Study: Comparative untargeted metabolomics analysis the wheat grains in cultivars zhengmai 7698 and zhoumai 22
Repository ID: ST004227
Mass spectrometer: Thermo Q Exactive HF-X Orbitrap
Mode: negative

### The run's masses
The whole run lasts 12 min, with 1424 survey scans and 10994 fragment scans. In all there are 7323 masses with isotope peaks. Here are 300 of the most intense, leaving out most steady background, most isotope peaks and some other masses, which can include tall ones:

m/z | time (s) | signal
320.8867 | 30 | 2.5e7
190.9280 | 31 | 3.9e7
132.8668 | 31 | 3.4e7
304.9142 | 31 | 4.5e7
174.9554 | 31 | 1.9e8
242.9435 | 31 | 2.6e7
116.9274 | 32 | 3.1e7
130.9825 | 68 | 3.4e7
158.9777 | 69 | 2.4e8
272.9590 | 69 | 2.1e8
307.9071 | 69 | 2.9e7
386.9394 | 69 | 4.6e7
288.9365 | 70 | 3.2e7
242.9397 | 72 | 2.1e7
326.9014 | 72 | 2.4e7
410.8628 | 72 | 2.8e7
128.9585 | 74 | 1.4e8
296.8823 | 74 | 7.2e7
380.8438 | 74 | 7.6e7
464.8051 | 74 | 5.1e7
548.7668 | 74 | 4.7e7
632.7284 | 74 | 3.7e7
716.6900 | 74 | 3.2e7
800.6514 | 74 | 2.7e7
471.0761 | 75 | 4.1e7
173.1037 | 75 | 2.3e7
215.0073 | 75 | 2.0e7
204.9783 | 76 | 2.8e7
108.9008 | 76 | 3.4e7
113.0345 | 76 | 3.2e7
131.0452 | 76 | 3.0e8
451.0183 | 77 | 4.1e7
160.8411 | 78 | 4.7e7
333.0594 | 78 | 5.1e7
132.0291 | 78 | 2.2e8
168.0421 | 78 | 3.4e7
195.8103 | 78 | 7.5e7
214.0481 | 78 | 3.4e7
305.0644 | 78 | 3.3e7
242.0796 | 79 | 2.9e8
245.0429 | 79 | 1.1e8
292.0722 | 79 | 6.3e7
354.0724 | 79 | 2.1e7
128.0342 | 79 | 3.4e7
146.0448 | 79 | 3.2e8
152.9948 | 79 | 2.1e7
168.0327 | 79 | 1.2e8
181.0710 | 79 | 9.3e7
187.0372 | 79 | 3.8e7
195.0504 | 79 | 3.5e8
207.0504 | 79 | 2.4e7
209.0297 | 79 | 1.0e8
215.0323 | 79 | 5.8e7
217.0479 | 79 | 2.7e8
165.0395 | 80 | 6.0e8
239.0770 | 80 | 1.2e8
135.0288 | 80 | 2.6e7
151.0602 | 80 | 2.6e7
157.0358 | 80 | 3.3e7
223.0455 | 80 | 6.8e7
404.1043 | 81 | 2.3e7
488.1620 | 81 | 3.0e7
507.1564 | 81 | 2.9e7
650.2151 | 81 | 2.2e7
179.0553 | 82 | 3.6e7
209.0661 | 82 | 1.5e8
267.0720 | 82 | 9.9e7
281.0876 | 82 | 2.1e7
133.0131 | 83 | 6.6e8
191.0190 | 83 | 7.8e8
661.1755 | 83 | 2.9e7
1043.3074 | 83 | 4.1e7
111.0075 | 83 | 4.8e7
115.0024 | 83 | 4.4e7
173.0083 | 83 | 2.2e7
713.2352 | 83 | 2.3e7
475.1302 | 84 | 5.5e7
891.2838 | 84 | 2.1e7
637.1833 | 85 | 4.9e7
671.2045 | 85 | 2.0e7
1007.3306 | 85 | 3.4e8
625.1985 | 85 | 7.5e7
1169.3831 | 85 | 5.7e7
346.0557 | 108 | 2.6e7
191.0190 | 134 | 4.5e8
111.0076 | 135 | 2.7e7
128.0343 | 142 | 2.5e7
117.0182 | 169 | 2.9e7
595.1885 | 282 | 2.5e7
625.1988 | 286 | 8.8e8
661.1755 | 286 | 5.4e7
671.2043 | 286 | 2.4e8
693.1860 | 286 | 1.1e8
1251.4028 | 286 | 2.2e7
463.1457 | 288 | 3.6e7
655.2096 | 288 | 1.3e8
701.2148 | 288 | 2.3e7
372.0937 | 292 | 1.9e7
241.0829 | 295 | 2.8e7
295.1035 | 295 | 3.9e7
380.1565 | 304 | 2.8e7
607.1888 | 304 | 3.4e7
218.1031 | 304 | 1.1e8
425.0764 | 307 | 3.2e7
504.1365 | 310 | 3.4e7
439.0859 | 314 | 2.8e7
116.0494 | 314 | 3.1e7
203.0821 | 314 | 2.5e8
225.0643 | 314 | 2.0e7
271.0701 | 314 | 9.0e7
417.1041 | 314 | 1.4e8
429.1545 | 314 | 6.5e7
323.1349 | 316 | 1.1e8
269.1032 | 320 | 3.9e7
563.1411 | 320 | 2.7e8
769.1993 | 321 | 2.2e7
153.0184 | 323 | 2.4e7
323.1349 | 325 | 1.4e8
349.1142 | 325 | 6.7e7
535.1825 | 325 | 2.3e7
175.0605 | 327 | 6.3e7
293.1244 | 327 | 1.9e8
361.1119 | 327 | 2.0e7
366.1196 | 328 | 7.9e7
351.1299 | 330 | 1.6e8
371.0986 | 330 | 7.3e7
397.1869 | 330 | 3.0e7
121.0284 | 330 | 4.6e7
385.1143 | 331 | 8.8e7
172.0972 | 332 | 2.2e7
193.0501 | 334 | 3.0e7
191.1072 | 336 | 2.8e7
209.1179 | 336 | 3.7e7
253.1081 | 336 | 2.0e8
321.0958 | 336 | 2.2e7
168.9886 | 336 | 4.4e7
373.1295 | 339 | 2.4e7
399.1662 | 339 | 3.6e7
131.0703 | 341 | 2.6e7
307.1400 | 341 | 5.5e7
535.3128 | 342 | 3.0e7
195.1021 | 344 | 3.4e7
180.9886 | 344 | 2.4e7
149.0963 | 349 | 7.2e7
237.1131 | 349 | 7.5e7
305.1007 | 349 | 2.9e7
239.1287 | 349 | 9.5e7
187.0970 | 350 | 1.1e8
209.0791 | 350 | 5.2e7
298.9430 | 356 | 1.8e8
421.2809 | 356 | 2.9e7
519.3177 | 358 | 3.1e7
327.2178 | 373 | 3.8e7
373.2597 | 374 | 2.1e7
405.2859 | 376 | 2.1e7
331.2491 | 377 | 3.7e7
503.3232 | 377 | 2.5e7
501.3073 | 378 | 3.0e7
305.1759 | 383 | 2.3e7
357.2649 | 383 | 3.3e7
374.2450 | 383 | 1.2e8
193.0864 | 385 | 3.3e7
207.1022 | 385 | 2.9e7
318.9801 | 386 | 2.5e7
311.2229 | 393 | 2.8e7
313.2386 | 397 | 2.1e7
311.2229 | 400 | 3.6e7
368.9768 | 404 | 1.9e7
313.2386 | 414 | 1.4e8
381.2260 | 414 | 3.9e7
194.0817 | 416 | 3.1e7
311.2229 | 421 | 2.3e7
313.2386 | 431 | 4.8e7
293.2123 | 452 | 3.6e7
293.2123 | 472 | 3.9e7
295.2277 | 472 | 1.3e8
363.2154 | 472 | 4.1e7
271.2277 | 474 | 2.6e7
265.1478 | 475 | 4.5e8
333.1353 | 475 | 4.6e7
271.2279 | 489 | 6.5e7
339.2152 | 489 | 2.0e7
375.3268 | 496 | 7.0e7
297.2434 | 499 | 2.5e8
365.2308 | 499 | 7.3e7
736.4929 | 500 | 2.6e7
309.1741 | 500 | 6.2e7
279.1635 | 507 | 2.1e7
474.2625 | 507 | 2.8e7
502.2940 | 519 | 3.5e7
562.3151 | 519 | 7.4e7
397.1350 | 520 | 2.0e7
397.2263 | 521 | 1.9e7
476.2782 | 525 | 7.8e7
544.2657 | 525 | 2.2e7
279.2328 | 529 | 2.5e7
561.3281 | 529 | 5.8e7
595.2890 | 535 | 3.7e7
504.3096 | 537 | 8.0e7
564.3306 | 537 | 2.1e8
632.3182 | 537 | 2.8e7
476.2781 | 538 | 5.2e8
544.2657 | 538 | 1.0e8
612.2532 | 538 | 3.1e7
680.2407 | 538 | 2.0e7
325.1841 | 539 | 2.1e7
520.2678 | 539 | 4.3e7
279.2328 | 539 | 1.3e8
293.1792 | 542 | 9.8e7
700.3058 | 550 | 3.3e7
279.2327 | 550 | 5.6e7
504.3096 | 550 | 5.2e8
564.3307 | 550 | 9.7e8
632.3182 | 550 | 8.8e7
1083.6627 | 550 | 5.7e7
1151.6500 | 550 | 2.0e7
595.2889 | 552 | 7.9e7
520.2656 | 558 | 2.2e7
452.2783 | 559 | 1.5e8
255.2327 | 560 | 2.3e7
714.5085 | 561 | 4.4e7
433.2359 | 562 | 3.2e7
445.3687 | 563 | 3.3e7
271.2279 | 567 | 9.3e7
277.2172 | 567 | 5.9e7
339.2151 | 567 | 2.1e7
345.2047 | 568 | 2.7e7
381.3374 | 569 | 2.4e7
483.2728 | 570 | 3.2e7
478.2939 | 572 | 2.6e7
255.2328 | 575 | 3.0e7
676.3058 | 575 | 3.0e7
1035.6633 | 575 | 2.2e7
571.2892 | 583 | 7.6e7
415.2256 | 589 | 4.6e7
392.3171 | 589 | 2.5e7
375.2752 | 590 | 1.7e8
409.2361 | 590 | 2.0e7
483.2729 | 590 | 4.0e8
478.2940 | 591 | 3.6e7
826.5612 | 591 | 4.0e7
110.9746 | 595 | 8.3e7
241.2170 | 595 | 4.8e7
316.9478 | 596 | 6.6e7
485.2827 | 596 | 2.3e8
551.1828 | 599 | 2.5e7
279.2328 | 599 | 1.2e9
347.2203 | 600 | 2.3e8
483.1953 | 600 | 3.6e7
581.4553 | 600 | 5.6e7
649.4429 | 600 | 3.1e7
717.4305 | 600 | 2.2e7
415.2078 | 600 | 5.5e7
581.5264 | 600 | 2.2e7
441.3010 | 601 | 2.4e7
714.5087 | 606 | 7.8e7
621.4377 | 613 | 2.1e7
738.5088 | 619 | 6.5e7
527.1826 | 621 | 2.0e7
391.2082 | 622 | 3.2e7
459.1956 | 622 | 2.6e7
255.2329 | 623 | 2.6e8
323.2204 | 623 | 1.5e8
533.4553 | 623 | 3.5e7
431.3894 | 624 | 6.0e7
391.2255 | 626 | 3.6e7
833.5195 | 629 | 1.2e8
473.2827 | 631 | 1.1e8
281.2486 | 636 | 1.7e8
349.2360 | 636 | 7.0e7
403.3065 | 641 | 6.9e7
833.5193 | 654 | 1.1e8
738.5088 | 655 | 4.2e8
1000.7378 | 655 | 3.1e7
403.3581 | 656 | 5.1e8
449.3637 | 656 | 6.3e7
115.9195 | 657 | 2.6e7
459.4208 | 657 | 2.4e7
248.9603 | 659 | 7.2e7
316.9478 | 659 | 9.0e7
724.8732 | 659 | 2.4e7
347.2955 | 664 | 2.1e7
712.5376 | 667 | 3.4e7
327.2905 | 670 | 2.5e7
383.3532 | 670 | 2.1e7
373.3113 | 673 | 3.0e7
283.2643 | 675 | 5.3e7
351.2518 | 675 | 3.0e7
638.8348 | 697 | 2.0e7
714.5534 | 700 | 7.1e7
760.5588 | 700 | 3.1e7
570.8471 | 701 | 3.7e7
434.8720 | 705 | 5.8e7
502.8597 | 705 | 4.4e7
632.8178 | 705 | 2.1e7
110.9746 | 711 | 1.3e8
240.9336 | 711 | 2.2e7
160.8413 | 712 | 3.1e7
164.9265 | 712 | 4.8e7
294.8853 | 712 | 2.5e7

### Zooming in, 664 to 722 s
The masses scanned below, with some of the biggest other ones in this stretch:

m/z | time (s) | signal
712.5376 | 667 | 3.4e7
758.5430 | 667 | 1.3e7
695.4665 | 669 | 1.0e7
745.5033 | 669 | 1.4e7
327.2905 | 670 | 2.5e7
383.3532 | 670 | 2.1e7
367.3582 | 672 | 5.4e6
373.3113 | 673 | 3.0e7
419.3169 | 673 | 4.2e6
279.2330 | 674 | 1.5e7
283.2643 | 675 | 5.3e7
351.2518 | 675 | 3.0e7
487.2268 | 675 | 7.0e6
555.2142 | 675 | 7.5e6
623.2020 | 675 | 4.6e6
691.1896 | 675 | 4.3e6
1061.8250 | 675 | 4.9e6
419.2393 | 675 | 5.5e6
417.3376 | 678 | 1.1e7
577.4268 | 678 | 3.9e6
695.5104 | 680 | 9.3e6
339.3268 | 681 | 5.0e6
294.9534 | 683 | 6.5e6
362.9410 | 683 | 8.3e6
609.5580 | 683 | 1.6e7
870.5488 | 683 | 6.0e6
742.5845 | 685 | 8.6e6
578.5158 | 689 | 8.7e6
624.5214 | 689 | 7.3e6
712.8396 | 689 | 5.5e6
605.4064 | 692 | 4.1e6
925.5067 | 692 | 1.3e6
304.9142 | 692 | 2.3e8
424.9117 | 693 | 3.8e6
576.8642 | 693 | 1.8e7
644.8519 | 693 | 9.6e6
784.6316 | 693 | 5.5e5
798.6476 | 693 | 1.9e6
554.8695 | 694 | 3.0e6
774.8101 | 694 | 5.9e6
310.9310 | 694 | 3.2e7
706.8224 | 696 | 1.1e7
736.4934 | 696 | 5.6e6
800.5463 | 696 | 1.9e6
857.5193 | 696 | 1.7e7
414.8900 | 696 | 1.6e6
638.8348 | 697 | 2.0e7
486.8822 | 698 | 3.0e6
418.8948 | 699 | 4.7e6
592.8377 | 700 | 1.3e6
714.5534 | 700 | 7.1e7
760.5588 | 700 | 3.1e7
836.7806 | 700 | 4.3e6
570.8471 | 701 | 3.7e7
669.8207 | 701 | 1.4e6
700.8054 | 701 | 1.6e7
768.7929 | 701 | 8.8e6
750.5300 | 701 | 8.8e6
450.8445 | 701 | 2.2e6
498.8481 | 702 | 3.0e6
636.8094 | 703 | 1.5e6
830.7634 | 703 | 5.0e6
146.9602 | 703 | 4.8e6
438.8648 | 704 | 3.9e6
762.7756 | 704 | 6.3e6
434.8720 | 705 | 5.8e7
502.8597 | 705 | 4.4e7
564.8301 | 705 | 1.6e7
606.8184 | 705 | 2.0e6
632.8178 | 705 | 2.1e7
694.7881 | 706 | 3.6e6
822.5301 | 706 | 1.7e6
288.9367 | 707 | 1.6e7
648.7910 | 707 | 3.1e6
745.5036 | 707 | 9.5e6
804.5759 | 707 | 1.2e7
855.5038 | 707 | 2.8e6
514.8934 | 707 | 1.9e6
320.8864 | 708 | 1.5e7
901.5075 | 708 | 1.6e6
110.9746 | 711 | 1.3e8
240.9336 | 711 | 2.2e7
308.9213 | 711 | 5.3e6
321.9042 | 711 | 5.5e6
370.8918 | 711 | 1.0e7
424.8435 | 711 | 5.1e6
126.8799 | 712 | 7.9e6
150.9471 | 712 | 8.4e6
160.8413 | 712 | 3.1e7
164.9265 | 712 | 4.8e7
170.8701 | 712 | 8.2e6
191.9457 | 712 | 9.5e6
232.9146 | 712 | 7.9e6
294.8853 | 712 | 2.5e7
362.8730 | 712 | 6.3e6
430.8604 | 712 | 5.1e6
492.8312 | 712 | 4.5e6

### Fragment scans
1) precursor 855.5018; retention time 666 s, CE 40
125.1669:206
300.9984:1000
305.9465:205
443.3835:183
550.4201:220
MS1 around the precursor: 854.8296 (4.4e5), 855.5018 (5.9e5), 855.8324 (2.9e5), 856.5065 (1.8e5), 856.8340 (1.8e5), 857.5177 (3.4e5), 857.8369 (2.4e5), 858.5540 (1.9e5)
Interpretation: Best ion formula, uncertain: C45H76O13P-. This scan alone may not settle the call. The spectrum may be mixed.

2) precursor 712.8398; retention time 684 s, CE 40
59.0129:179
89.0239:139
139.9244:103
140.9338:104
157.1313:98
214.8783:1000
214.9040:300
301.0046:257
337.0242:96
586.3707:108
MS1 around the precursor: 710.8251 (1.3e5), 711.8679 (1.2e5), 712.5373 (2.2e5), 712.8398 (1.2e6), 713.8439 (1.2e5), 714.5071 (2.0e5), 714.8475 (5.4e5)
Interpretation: No annotation.

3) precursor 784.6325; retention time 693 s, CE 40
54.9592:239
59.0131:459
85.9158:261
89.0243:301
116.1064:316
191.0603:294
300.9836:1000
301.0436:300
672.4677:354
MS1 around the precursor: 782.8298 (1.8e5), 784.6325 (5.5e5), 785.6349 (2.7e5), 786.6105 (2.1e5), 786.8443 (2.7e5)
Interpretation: Unassigned.

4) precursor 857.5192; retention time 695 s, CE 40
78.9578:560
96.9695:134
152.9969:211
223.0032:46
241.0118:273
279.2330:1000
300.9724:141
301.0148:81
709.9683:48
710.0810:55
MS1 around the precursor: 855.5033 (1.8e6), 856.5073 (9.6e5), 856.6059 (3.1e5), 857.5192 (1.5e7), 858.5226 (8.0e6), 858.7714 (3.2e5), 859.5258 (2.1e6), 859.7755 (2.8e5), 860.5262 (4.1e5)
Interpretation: Lipid: PI 18:2_18:2 (C45H79O13P, [M-H]-). Chain lengths come from the fragments; sn-positions and double-bond positions are open.
Annotated peaks: 300.9724 C10H6O9P-; 96.9695 H2O4P-; 78.9578 O3P-

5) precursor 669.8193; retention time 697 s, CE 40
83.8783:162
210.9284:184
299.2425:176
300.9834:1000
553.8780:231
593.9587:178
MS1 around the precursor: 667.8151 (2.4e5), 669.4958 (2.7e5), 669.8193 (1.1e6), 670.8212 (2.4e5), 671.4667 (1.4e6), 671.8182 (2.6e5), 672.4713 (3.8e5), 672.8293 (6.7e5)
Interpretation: Likely inorganic or metal-containing ion. (p = 0.65)

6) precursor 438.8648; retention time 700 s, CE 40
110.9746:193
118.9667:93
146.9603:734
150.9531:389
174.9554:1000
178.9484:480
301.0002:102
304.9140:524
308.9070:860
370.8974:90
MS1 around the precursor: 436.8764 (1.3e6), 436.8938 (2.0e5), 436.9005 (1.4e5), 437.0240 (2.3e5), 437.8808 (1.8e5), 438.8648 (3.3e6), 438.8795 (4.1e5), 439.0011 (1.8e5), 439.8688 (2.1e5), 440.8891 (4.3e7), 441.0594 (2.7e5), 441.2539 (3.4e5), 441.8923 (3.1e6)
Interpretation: Likely inorganic or metal-containing ion. (p = 0.80)

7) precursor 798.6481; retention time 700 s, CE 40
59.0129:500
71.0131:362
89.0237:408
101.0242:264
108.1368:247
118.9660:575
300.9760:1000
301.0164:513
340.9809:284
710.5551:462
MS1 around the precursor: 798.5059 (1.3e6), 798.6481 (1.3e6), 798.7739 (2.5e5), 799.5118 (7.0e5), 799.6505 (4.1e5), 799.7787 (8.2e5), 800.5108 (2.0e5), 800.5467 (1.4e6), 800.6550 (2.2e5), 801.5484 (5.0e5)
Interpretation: Not annotated. The spectrum may be mixed.

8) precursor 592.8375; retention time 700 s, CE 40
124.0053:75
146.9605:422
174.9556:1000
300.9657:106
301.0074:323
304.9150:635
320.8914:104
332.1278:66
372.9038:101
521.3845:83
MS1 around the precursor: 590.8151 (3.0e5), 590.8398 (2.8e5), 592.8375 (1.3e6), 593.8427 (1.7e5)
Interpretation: Likely inorganic or metal-containing ion. (p = 0.80)

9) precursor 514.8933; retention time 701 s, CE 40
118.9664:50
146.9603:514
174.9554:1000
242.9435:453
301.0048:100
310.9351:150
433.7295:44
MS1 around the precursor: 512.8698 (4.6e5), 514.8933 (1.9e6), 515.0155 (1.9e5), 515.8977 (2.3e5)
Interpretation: Likely inorganic or metal-containing ion. This scan alone may not settle the call. (p = 0.78)

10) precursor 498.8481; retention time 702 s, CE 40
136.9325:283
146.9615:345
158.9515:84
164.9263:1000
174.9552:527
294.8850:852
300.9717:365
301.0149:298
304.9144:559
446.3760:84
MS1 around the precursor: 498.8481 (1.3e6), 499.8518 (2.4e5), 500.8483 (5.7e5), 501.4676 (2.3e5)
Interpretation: Likely inorganic or metal-containing ion. (p = 0.80)

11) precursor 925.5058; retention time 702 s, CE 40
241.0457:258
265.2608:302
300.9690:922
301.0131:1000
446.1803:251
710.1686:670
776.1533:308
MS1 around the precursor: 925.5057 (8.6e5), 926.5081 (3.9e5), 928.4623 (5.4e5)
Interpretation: Comes out with scan 4, and together they fit one molecule, C45H79O13P, as [M-H]- there and [M-H+HCOONa]- here. That would make the ion C46H79NaO15P-.

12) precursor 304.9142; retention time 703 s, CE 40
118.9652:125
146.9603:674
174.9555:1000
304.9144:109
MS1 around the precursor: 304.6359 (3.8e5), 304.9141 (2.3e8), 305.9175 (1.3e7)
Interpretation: Likely inorganic or metal-containing ion. (p = 0.80)

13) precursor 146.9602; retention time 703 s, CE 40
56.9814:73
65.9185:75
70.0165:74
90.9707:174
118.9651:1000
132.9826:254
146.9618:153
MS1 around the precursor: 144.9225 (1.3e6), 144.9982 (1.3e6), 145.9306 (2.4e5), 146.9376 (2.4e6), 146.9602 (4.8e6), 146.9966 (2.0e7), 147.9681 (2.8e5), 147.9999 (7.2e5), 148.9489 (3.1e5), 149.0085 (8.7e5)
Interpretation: Likely inorganic or metal-containing ion. (p = 0.65) The spectrum may be mixed.

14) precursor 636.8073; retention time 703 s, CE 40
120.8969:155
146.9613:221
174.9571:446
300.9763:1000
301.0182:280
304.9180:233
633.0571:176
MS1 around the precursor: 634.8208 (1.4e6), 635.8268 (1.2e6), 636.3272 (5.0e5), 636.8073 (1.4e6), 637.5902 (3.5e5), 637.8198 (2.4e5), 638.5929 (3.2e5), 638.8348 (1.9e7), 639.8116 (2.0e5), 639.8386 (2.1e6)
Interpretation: Likely inorganic or metal-containing ion. (p = 0.80)

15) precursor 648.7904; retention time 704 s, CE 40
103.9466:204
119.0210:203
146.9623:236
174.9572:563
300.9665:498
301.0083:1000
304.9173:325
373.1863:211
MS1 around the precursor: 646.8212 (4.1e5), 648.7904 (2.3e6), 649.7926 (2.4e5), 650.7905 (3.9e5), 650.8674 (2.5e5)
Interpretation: Likely inorganic or metal-containing ion. (p = 0.80)

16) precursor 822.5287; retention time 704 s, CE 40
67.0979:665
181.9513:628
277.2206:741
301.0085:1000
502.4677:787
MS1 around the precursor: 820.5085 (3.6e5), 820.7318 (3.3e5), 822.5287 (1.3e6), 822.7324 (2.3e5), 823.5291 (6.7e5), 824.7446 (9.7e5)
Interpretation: Likely the lipid PC 36:6 (C44H76NO8P, [M+HCOO]-).

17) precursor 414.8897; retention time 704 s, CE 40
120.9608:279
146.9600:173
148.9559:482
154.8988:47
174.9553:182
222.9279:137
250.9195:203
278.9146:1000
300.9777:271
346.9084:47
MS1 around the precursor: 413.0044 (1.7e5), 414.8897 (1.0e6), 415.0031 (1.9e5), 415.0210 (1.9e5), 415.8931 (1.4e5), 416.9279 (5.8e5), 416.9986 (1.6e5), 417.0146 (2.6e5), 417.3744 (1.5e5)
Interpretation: Likely inorganic or metal-containing ion. (p = 0.80)

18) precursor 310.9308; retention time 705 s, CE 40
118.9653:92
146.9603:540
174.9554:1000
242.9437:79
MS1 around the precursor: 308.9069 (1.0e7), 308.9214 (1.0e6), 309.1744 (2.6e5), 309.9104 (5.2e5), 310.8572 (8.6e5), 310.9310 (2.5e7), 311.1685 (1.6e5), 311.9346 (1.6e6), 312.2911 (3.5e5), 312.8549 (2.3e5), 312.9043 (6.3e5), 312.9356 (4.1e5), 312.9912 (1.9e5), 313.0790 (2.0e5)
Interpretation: Likely inorganic or metal-containing ion. (p = 0.80)

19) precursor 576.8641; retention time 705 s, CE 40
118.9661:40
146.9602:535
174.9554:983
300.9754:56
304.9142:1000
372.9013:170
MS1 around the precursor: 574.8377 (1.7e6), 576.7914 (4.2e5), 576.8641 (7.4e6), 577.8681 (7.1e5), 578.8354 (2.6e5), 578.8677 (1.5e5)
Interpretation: Likely inorganic or metal-containing ion. (p = 0.80)

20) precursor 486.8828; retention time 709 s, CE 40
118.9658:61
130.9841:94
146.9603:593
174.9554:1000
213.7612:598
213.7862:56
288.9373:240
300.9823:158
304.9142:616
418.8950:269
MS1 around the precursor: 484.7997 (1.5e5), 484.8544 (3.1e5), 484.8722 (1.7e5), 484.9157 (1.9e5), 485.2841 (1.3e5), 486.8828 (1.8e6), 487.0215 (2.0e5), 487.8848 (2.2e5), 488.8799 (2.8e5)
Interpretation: Likely inorganic or metal-containing ion. (p = 0.80)

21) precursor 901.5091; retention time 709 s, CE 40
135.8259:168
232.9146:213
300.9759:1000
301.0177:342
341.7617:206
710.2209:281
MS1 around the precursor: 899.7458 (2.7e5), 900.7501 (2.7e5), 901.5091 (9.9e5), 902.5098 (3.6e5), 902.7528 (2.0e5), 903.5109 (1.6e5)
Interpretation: Best ion formula, uncertain: C46H78O15P-. Another ion of the same compound would help confirm this.

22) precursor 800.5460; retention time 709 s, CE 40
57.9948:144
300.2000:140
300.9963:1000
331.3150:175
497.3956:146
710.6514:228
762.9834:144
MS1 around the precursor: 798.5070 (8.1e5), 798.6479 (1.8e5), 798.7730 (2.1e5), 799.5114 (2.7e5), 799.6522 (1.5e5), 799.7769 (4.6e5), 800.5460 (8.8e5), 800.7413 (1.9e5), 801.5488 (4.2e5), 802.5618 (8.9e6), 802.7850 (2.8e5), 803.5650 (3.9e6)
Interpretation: Best ion formula, uncertain: C43H79NO10P-. This scan alone may not settle the call.

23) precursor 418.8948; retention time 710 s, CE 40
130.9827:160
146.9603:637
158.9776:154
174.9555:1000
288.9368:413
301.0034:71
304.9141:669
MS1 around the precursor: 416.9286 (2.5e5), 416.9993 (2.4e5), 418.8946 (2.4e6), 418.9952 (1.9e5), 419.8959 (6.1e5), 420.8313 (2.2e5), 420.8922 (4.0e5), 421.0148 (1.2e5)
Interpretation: Likely inorganic or metal-containing ion. (p = 0.80)

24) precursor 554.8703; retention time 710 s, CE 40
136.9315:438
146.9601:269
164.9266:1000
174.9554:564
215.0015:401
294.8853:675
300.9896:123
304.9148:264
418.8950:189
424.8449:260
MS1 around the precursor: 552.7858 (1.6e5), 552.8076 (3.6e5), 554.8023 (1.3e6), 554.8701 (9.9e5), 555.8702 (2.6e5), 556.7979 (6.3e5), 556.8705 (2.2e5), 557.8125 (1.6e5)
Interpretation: Likely inorganic or metal-containing ion. (p = 0.80) The spectrum may be mixed.

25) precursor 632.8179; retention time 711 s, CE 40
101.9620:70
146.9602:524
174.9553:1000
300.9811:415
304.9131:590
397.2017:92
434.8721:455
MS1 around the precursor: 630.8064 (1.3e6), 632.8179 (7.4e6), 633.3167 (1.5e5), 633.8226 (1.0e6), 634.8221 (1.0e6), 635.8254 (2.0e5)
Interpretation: Likely inorganic or metal-containing ion. (p = 0.80)

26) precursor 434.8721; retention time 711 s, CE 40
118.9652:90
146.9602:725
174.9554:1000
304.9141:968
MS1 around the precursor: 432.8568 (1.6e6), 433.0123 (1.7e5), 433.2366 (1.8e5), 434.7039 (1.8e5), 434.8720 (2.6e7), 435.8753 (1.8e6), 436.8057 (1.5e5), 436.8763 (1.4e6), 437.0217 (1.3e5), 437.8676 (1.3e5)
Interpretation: Likely inorganic or metal-containing ion. (p = 0.80)

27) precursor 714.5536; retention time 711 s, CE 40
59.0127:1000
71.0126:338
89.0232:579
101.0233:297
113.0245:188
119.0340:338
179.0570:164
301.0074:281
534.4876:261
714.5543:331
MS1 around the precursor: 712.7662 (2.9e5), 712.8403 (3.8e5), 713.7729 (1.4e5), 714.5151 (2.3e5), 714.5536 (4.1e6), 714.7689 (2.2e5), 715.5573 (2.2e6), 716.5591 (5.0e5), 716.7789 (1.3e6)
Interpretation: Ion C40H76NO9-, likely [M-H]- of C40H77NO9; structure open. (p = 0.91).
Annotated peaks: 714.5543 precursor; 534.4876 C34H64NO3-; 179.0570 C9H9NO3-•; 119.0340 C4H7O4-; 113.0245 C5H5O3-; 101.0233 C4H5O3-; 89.0232 C3H5O3-; 71.0126 C3H3O2-; 59.0127 C2H3O2-

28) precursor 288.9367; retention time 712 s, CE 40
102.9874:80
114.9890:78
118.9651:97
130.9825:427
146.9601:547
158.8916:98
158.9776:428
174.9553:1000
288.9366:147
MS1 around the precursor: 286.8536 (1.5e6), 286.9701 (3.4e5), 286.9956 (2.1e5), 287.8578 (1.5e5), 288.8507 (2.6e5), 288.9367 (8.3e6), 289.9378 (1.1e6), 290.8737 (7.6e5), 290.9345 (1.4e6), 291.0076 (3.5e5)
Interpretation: Likely inorganic or metal-containing ion. (p = 0.80)

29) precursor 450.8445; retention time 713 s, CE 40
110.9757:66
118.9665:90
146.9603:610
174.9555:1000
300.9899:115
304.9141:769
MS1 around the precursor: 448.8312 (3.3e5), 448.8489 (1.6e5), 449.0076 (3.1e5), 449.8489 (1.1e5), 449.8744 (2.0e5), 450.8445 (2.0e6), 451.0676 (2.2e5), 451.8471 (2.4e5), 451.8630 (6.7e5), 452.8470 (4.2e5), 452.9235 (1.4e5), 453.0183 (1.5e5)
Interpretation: Likely inorganic or metal-containing ion. (p = 0.80)

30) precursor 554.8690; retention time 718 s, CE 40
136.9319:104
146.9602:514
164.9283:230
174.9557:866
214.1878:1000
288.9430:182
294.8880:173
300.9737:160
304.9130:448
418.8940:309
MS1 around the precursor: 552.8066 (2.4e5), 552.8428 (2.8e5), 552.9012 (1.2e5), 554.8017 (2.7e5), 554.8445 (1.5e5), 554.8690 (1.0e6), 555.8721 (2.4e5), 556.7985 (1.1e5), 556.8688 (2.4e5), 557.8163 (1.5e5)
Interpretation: Likely inorganic or metal-containing ion. (p = 0.80)

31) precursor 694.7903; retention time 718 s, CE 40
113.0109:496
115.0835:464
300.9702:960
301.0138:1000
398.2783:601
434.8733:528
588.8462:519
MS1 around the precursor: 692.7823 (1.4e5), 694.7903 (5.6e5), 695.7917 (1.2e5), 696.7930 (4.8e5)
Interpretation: Likely inorganic or metal-containing ion. This scan alone may not settle the call. (p = 0.78)

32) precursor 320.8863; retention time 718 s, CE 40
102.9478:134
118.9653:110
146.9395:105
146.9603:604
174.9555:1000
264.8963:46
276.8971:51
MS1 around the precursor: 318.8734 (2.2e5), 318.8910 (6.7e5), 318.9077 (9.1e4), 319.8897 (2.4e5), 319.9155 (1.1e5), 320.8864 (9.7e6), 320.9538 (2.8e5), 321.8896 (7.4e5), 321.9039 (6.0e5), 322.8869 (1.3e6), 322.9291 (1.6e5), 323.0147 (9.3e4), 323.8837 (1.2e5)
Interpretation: Likely inorganic or metal-containing ion. (p = 0.80)

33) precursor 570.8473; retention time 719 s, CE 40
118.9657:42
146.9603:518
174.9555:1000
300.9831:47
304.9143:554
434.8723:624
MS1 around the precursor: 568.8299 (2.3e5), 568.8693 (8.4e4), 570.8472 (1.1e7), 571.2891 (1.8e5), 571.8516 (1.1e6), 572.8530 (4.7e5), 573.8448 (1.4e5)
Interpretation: Likely inorganic or metal-containing ion. (p = 0.80)

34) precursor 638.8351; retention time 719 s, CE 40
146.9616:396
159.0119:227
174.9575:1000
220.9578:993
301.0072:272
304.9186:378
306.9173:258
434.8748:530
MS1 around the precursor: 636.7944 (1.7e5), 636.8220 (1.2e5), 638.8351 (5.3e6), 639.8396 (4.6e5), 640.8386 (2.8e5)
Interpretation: Likely inorganic or metal-containing ion. (p = 0.80)

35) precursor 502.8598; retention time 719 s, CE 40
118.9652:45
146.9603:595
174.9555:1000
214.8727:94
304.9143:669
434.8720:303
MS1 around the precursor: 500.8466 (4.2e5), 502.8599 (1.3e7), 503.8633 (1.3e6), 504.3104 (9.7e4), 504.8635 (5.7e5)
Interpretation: Likely inorganic or metal-containing ion. (p = 0.80)

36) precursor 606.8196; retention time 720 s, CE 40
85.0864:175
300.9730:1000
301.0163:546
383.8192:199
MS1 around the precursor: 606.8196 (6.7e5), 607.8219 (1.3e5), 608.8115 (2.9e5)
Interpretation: Likely inorganic or metal-containing ion. This scan alone may not settle the call. (p = 0.78)

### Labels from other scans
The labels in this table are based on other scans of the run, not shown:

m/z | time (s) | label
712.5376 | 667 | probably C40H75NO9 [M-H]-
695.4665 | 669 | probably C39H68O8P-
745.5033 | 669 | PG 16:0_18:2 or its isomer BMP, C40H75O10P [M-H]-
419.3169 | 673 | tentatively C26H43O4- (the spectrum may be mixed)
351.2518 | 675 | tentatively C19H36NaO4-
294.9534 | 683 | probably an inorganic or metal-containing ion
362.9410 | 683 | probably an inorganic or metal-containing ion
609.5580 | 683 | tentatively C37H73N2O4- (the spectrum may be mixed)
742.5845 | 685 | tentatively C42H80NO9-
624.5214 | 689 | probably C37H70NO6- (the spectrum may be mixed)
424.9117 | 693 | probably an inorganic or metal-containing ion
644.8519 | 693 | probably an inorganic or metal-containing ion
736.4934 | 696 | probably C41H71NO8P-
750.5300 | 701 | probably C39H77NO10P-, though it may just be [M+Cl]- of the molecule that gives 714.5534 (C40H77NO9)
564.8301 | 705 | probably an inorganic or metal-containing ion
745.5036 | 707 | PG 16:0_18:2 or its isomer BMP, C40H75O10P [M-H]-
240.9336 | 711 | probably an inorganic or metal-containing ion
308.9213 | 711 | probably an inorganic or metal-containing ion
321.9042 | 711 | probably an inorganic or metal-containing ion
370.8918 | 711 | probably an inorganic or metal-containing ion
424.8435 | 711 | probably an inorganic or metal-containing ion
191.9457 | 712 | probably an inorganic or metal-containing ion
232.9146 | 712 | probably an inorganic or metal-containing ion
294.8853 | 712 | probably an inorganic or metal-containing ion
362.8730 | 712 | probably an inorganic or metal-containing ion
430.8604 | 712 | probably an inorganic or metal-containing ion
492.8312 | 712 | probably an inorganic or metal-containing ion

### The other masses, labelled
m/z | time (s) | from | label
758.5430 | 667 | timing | probably [M+HCOO]- of the molecule that gives 712.5376 (C40H75NO9)
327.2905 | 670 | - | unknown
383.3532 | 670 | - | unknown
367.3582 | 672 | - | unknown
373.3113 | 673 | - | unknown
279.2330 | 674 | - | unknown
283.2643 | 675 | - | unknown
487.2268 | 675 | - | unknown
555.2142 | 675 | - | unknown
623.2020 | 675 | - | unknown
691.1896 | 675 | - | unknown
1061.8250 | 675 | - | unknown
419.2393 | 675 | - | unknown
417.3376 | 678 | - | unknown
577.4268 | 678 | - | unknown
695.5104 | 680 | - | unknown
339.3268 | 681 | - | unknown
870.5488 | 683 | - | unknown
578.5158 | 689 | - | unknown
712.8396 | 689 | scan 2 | unknown
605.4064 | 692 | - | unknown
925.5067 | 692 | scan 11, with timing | probably [M-H+HCOONa]- of the molecule that gives 857.5193 (PI 18:2_18:2)
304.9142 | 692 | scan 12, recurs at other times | probably an inorganic or metal-containing ion (perhaps background, or a peak's tail)
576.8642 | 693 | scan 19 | probably an inorganic or metal-containing ion
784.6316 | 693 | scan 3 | unknown
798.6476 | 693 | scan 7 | unknown
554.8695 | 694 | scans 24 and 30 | probably an inorganic or metal-containing ion
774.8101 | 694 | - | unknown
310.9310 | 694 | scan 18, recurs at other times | probably an inorganic or metal-containing ion (perhaps background, or a peak's tail)
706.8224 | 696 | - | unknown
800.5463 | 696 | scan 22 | tentatively C43H79NO10P-
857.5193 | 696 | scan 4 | PI 18:2_18:2, C45H79O13P [M-H]-
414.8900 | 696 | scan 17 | probably an inorganic or metal-containing ion
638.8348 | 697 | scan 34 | probably an inorganic or metal-containing ion
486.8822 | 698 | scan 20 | probably an inorganic or metal-containing ion
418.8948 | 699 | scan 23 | probably an inorganic or metal-containing ion
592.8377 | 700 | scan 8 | probably an inorganic or metal-containing ion
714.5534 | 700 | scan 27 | probably C40H77NO9 [M-H]-
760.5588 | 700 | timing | probably [M+HCOO]- of the molecule that gives 714.5534 (C40H77NO9)
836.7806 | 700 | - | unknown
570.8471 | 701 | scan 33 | probably an inorganic or metal-containing ion
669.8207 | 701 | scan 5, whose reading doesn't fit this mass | unknown
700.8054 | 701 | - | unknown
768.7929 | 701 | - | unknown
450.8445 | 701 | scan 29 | probably an inorganic or metal-containing ion
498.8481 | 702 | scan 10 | probably an inorganic or metal-containing ion
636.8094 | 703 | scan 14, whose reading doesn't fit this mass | unknown
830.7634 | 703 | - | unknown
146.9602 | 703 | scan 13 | probably an inorganic or metal-containing ion
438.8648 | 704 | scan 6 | probably an inorganic or metal-containing ion
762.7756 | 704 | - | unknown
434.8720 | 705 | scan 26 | probably an inorganic or metal-containing ion
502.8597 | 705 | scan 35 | probably an inorganic or metal-containing ion
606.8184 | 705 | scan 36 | probably an inorganic or metal-containing ion
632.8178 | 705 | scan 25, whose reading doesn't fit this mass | unknown
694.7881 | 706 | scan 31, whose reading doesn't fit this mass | unknown
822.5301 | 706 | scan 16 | likely PC 36:6, C44H76NO8P [M+HCOO]-
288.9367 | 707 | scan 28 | probably an inorganic or metal-containing ion
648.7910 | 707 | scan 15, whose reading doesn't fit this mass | unknown
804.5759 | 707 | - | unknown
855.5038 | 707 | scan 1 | tentatively C45H76O13P- (the spectrum may be mixed)
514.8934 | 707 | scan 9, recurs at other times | probably an inorganic or metal-containing ion (perhaps background, or a peak's tail)
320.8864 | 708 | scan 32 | probably an inorganic or metal-containing ion
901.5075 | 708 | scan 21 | tentatively C46H78O15P-
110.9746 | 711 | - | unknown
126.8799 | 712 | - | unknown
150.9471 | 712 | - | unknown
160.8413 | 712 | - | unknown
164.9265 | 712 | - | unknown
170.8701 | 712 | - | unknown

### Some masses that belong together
- At 667 s, 2 masses probably come from one molecule, C40H75NO9: 712.5376 [M-H]- and 758.5430 [M+HCOO]-.
- At 696 s, 2 masses probably come from one molecule, PI 18:2_18:2 (C45H79O13P): 857.5193 [M-H]- and 925.5067 [M-H+HCOONa]-.
- At 700 s, 2 masses probably come from one molecule, C40H77NO9: 714.5534 [M-H]- and 760.5588 [M+HCOO]-.